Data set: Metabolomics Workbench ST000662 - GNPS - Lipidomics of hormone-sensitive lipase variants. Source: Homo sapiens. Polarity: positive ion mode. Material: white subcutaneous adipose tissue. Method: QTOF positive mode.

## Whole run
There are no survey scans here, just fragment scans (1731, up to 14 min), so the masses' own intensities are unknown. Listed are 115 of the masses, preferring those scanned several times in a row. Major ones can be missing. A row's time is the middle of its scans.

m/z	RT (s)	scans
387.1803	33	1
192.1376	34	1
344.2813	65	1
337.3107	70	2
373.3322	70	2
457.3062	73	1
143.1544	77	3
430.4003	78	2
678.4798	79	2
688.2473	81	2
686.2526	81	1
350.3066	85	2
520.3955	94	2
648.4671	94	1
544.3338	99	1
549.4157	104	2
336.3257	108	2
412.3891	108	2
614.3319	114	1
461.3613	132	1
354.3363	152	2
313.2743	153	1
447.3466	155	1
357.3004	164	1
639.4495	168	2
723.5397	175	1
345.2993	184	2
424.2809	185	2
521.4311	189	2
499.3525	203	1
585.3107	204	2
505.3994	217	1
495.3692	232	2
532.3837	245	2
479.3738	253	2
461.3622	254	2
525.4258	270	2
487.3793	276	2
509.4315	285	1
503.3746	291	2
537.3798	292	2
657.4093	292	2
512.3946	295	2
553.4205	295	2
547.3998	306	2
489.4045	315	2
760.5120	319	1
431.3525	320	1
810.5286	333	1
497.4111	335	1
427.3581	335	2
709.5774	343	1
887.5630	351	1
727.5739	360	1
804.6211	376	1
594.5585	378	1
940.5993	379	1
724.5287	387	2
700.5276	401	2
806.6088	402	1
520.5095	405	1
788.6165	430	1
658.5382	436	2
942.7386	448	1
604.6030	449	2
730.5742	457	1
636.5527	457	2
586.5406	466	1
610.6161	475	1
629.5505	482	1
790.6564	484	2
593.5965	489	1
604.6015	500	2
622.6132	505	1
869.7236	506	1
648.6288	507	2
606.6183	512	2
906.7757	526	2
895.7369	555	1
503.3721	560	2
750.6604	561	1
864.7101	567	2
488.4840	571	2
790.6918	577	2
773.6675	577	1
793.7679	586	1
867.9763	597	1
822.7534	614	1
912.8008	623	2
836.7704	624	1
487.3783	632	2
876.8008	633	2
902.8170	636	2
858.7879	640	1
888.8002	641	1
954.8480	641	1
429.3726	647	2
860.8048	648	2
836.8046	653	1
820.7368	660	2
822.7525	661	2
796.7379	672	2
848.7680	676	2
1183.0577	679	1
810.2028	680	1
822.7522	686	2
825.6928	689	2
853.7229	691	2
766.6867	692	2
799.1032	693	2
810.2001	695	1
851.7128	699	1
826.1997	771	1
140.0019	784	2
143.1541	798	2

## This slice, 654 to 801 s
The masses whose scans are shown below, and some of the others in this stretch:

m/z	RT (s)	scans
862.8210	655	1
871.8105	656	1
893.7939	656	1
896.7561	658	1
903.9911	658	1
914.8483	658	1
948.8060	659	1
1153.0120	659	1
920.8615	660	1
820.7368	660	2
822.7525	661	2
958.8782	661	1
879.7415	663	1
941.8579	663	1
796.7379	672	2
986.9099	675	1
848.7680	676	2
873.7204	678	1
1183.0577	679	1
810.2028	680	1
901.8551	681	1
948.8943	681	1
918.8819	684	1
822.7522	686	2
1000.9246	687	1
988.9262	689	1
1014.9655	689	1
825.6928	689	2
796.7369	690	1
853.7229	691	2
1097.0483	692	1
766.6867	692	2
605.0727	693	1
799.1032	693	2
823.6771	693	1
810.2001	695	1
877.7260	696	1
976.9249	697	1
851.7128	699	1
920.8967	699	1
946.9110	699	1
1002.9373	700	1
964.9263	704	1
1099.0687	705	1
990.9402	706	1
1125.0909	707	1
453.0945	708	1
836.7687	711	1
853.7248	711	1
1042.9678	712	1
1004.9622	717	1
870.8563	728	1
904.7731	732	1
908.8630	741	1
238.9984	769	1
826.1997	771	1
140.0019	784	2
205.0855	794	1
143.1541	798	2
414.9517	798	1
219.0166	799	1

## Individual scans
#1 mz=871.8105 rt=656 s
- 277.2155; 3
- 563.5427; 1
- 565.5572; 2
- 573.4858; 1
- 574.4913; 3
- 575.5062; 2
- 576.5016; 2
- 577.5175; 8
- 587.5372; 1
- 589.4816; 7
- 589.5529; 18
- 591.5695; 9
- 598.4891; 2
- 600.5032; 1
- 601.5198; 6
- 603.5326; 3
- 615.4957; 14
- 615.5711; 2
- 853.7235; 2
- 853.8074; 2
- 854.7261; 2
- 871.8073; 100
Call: Tentative composition C57H107O5+.
Assigned peaks:
  871.8073 C57H107O5+ precursor
  615.5711 C41H75O3+
  603.5326 C39H71O4+
  601.5198 C39H69O4+
  591.5695 C39H75O3+
  589.5529 C39H73O3+
  589.4816 C37H65O5+
  587.5372 C39H71O3+
  577.5175 C37H69O4+
  575.5062 C37H67O4+
  573.4858 C37H65O4+
  565.5572 C37H73O3+
  563.5427 C37H71O3+
  277.2155 C18H29O2+

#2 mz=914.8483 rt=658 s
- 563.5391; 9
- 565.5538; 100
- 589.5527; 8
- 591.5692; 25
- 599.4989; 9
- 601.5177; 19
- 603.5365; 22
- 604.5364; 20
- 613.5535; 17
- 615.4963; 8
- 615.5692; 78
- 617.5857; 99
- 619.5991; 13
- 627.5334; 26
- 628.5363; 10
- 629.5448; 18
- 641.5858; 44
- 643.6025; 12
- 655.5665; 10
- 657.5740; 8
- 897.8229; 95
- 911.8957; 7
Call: Ion C59H112NO5+, likely [M+NH4]+ of C59H108O5; structure open. Likely class: Glycerolipids.
Assigned peaks:
  897.8229 C59H109O5+ (NH3 lost)
  643.6025 C43H79O3+
  641.5858 C43H77O3+
  617.5857 C41H77O3+
  615.5692 C41H75O3+
  613.5535 C41H73O3+
  603.5365 C39H71O4+
  601.5177 C39H69O4+
  591.5692 C39H75O3+
  589.5527 C39H73O3+
  565.5538 C37H73O3+
  563.5391 C37H71O3+

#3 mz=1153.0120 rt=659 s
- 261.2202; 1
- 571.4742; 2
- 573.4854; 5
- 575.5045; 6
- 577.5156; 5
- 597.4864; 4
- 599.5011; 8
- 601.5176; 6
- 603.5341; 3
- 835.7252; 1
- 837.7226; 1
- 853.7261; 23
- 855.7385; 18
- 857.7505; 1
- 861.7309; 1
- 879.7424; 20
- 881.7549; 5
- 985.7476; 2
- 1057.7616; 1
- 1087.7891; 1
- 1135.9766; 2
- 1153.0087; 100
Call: Ion C73H134NO8+, likely [M+NH4]+ of C73H130O8; structure open.

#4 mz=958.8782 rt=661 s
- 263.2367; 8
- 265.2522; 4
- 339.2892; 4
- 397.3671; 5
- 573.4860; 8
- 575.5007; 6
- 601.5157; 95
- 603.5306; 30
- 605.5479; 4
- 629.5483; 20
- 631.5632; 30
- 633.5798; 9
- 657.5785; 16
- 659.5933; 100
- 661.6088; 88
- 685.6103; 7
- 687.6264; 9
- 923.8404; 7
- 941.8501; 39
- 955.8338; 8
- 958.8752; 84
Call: Lipid: TG 58:3 (C61H112O6, [M+NH4]+).
Assigned peaks:
  958.8752 C61H116NO6+ precursor
  941.8501 C61H113O6+ (NH3 lost)
  923.8404 C61H111O5+ (H2O + NH3 lost)
  687.6264 C45H83O4+
  685.6103 C45H81O4+
  657.5785 C43H77O4+
  633.5798 C41H77O4+
  631.5632 C41H75O4+
  629.5483 C41H73O4+
  575.5007 C37H67O4+
  573.4860 C37H65O4+
  397.3671 C25H49O3+
  263.2367 C18H31O+

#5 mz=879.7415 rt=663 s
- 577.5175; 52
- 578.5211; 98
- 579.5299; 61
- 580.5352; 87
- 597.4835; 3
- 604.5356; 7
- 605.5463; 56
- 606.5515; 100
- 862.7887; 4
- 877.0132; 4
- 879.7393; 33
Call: Tentative composition C55H100NaO6+. This spectrum alone may not be enough to confirm it.

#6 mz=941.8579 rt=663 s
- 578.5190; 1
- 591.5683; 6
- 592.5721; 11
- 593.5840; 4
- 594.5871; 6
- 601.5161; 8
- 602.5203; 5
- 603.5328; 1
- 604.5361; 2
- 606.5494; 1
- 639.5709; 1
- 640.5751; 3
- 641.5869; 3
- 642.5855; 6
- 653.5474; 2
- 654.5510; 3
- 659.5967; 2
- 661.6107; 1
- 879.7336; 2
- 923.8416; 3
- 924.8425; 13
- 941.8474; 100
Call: Appears at about the same time as scan 4, and the two masses fit one molecule, C61H112O6, as [M+NH4]+ there and [M+H]+ here. So this ion is probably C61H113O6+.

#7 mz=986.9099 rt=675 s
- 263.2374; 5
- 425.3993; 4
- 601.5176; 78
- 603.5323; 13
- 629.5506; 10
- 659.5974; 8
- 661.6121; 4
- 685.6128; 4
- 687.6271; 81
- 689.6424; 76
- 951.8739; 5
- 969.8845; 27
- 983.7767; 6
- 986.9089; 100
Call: triacylglycerol; TG 60:3; C63H116O6; [M+NH4]+.
Assigned peaks:
  986.9089 C63H120NO6+ precursor
  969.8845 C63H117O6+ (NH3 lost)
  951.8739 C63H115O5+ (H2O + NH3 lost)
  689.6424 C45H85O4+
  687.6271 C45H83O4+
  685.6128 C45H81O4+
  661.6121 C43H81O4+
  659.5974 C43H79O4+
  629.5506 C41H73O4+
  603.5323 C39H71O4+
  601.5176 C39H69O4+
  425.3993 C27H53O3+
  263.2374 C18H31O+

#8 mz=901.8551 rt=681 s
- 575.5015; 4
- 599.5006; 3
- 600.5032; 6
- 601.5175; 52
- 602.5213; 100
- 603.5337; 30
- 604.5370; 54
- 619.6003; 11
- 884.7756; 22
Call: Tentative composition C59H113O5+. This ion alone may not settle the call.

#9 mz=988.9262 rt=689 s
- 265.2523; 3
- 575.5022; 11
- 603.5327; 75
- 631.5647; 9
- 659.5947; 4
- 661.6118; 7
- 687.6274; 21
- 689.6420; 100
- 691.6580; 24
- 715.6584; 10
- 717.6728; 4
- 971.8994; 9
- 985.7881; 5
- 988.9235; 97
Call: Level 3: TG 60:2 | C63H118O6 | [M+NH4]+.
Assigned peaks:
  988.9235 C63H122NO6+ precursor
  971.8994 C63H119O6+ (NH3 lost)
  715.6584 C47H87O4+
  691.6580 C45H87O4+
  689.6420 C45H85O4+
  687.6274 C45H83O4+
  661.6118 C43H81O4+
  659.5947 C43H79O4+
  631.5647 C41H75O4+
  603.5327 C39H71O4+
  575.5022 C37H67O4+

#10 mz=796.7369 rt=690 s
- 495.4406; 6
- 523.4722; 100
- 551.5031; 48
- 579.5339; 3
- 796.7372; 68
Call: Lipid: TG 46:0 (C49H94O6, [M+NH4]+).
Assigned peaks:
  796.7372 C49H98NO6+ precursor
  551.5031 C35H67O4+
  523.4722 C33H63O4+
  495.4406 C31H59O4+

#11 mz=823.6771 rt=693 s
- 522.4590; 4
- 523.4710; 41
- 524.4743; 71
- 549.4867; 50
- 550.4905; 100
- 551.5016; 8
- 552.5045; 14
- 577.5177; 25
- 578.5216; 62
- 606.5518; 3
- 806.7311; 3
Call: Appears at about the same time as scan 10, and together they fit one molecule, C49H94O6, as [M+NH4]+ there and [M+2Na-H]+ here. Going by this scan only: Tentative composition C51H92NaO6+.

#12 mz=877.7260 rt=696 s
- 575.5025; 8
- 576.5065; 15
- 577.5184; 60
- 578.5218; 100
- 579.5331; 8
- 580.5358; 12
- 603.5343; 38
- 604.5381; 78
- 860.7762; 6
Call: Tentative composition C55H98NaO6+.

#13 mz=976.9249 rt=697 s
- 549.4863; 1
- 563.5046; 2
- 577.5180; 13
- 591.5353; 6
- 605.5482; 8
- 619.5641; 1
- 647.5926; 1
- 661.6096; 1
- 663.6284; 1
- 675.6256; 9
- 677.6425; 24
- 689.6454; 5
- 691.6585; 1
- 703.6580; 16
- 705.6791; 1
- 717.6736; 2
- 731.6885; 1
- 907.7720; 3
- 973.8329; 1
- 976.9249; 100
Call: [M+NH4]+ of TG 59:1, C62H118O6 (rule-based lipid annotation).
Assigned peaks:
  976.9249 C62H122NO6+ precursor
  717.6736 C47H89O4+
  703.6580 C46H87O4+
  689.6454 C45H85O4+
  677.6425 C44H85O4+
  675.6256 C44H83O4+
  663.6284 C43H83O4+
  619.5641 C40H75O4+
  605.5482 C39H73O4+
  591.5353 C38H71O4+
  577.5180 C37H69O4+
  563.5046 C36H67O4+
  549.4863 C35H65O4+

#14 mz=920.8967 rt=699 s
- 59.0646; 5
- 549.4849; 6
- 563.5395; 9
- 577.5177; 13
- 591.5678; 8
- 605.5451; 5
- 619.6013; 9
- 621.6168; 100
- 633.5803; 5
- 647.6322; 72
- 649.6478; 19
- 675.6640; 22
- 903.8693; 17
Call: Tentative composition C59H118NO5+.
Assigned peaks:
  675.6640 C45H87O3+
  649.6478 C43H85O3+
  647.6322 C43H83O3+
  621.6168 C41H81O3+
  619.6013 C41H79O3+
  563.5395 C37H71O3+

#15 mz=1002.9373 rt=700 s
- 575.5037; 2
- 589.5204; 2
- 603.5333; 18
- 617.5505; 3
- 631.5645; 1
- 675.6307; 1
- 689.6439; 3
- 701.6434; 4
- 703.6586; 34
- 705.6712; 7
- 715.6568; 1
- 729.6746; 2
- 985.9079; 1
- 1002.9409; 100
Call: Level 3: TG 61:2 | C64H120O6 | [M+NH4]+.
Assigned peaks:
  1002.9409 C64H124NO6+ precursor
  729.6746 C48H89O4+
  703.6586 C46H87O4+
  701.6434 C46H85O4+
  689.6439 C45H85O4+
  617.5505 C40H73O4+
  603.5333 C39H71O4+
  589.5204 C38H69O4+
  575.5037 C37H67O4+

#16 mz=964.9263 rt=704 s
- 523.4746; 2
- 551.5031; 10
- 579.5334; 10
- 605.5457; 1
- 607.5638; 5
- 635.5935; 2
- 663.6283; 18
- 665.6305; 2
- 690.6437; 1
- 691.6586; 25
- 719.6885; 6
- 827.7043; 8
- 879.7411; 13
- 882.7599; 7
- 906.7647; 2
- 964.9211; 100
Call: Level 3: TG 58:0 | C61H118O6 | [M+NH4]+. Only the total of carbons and double bonds is known.
Assigned peaks:
  964.9211 C61H122NO6+ precursor
  719.6885 C47H91O4+
  691.6586 C45H87O4+
  663.6283 C43H83O4+
  607.5638 C39H75O4+
  579.5334 C37H71O4+
  551.5031 C35H67O4+

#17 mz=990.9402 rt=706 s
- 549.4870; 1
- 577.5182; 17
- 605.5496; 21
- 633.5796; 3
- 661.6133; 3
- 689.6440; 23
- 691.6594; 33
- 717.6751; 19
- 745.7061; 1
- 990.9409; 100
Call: [M+NH4]+ of TG 60:1, C63H120O6 (rule-based lipid annotation). Only the total of carbons and double bonds is known.
Assigned peaks:
  990.9409 C63H124NO6+ precursor
  717.6751 C47H89O4+
  691.6594 C45H87O4+
  689.6440 C45H85O4+
  661.6133 C43H81O4+
  633.5796 C41H77O4+
  605.5496 C39H73O4+
  577.5182 C37H69O4+

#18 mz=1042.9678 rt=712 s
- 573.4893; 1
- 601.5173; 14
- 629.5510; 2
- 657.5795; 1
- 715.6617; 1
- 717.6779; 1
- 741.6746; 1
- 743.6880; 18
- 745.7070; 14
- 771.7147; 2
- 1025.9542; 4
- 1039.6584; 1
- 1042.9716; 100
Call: Tentative composition C67H128NO6+.
Assigned peaks:
  1042.9716 C67H128NO6+ precursor
  1025.9542 C67H125O6+ (NH3 lost)
  745.7070 C49H93O4+
  743.6880 C49H91O4+
  741.6746 C49H89O4+
  717.6779 C47H89O4+
  715.6617 C47H87O4+
  657.5795 C43H77O4+
  629.5510 C41H73O4+
  601.5173 C39H69O4+

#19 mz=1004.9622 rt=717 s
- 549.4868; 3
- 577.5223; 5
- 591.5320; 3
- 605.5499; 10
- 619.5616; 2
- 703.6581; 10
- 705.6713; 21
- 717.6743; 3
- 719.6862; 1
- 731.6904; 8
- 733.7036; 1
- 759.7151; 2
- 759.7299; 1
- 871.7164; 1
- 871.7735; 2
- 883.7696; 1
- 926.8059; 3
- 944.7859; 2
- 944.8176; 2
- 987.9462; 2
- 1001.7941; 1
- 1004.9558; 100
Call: triacylglycerol; TG 61:1; C64H122O6; [M+NH4]+.
Assigned peaks:
  1004.9558 C64H126NO6+ precursor
  733.7036 C48H93O4+
  731.6904 C48H91O4+
  717.6743 C47H89O4+
  703.6581 C46H87O4+
  605.5499 C39H73O4+
  591.5320 C38H71O4+
  577.5223 C37H69O4+

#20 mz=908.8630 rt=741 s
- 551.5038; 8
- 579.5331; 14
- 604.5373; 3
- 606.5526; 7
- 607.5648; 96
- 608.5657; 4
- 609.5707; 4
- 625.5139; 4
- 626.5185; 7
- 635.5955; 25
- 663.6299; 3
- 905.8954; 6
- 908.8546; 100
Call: Lipid: TG 54:0 (C57H110O6, [M+NH4]+). Sum composition; the individual chains are not resolved.
Assigned peaks:
  908.8546 C57H114NO6+ precursor
  635.5955 C41H79O4+
  607.5648 C39H75O4+
  579.5331 C37H71O4+
  551.5038 C35H67O4+

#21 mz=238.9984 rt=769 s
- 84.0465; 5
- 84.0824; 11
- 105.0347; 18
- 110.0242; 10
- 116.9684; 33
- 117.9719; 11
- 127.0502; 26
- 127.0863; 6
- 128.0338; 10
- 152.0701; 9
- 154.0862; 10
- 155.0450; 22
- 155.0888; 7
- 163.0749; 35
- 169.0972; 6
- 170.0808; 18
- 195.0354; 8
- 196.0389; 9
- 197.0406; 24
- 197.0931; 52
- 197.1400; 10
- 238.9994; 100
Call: Low-mass fragments fit 110.0242 C5H4NO2+. Formula: undetermined. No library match.

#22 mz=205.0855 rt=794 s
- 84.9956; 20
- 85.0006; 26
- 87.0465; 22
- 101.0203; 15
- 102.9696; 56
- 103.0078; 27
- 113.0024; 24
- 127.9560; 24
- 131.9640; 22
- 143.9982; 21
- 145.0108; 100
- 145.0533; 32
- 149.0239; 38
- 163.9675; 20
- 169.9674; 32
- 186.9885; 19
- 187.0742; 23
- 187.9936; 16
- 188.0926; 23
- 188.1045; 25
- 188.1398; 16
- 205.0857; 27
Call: Tentative composition C12H13O3+. This spectrum alone may not be enough to confirm it. Much of the strong signal is not assigned to this ion.

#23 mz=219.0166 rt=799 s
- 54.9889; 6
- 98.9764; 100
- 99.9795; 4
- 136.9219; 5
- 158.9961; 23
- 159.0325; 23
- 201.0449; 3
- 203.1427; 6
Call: Likely metal adduct ion.

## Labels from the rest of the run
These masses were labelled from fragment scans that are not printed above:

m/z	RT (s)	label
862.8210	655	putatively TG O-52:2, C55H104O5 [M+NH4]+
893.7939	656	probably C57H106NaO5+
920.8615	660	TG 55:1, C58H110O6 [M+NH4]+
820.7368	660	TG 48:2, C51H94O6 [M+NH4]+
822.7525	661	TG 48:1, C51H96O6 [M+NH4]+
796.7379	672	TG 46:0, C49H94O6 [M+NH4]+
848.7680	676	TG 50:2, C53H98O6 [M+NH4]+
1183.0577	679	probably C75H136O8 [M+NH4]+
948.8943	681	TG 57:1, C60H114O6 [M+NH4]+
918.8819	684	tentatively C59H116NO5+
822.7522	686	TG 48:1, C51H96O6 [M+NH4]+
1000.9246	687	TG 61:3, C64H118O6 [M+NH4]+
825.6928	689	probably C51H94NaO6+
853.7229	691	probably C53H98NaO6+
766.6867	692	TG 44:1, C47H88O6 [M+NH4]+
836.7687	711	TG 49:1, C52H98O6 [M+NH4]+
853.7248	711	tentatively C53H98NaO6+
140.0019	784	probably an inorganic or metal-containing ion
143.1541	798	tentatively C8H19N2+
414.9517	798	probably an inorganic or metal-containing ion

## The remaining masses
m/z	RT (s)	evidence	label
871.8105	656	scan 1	tentatively C57H107O5+
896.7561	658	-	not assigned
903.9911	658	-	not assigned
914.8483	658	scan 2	probably C59H108O5 [M+NH4]+
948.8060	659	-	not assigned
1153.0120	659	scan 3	probably C73H130O8 [M+NH4]+
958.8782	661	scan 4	TG 58:3, C61H112O6 [M+NH4]+
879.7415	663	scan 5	tentatively C55H100NaO6+
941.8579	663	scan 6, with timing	probably [M+H]+ of the molecule that gives 958.8782 (TG 58:3)
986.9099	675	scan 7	TG 60:3, C63H116O6 [M+NH4]+
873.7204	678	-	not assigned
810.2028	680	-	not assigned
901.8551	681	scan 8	tentatively C59H113O5+
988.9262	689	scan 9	TG 60:2, C63H118O6 [M+NH4]+
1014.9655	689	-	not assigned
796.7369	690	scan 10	TG 46:0, C49H94O6 [M+NH4]+
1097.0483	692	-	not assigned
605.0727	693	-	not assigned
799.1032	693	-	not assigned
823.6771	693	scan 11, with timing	tentatively C51H92NaO6+, though it may just be [M+2Na-H]+ of the molecule that gives 796.7369 (TG 46:0)
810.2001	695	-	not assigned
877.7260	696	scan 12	tentatively C55H98NaO6+
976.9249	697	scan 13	TG 59:1, C62H118O6 [M+NH4]+
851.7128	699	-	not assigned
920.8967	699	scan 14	tentatively C59H118NO5+
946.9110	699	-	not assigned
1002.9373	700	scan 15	TG 61:2, C64H120O6 [M+NH4]+
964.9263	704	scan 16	TG 58:0, C61H118O6 [M+NH4]+
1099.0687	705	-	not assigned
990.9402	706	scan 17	TG 60:1, C63H120O6 [M+NH4]+
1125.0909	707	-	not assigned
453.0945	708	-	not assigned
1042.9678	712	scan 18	tentatively C67H128NO6+
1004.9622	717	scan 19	TG 61:1, C64H122O6 [M+NH4]+
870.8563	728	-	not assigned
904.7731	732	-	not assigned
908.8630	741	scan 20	TG 54:0, C57H110O6 [M+NH4]+
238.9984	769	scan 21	not assigned
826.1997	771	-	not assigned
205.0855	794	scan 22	tentatively C12H13O3+ (the spectrum may be mixed)
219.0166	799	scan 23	probably a metal adduct ion

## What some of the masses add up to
- At 661 s, 2 masses probably come from one molecule, TG 58:3 (C61H112O6): 958.8782 [M+NH4]+ and 941.8579 [M+H]+.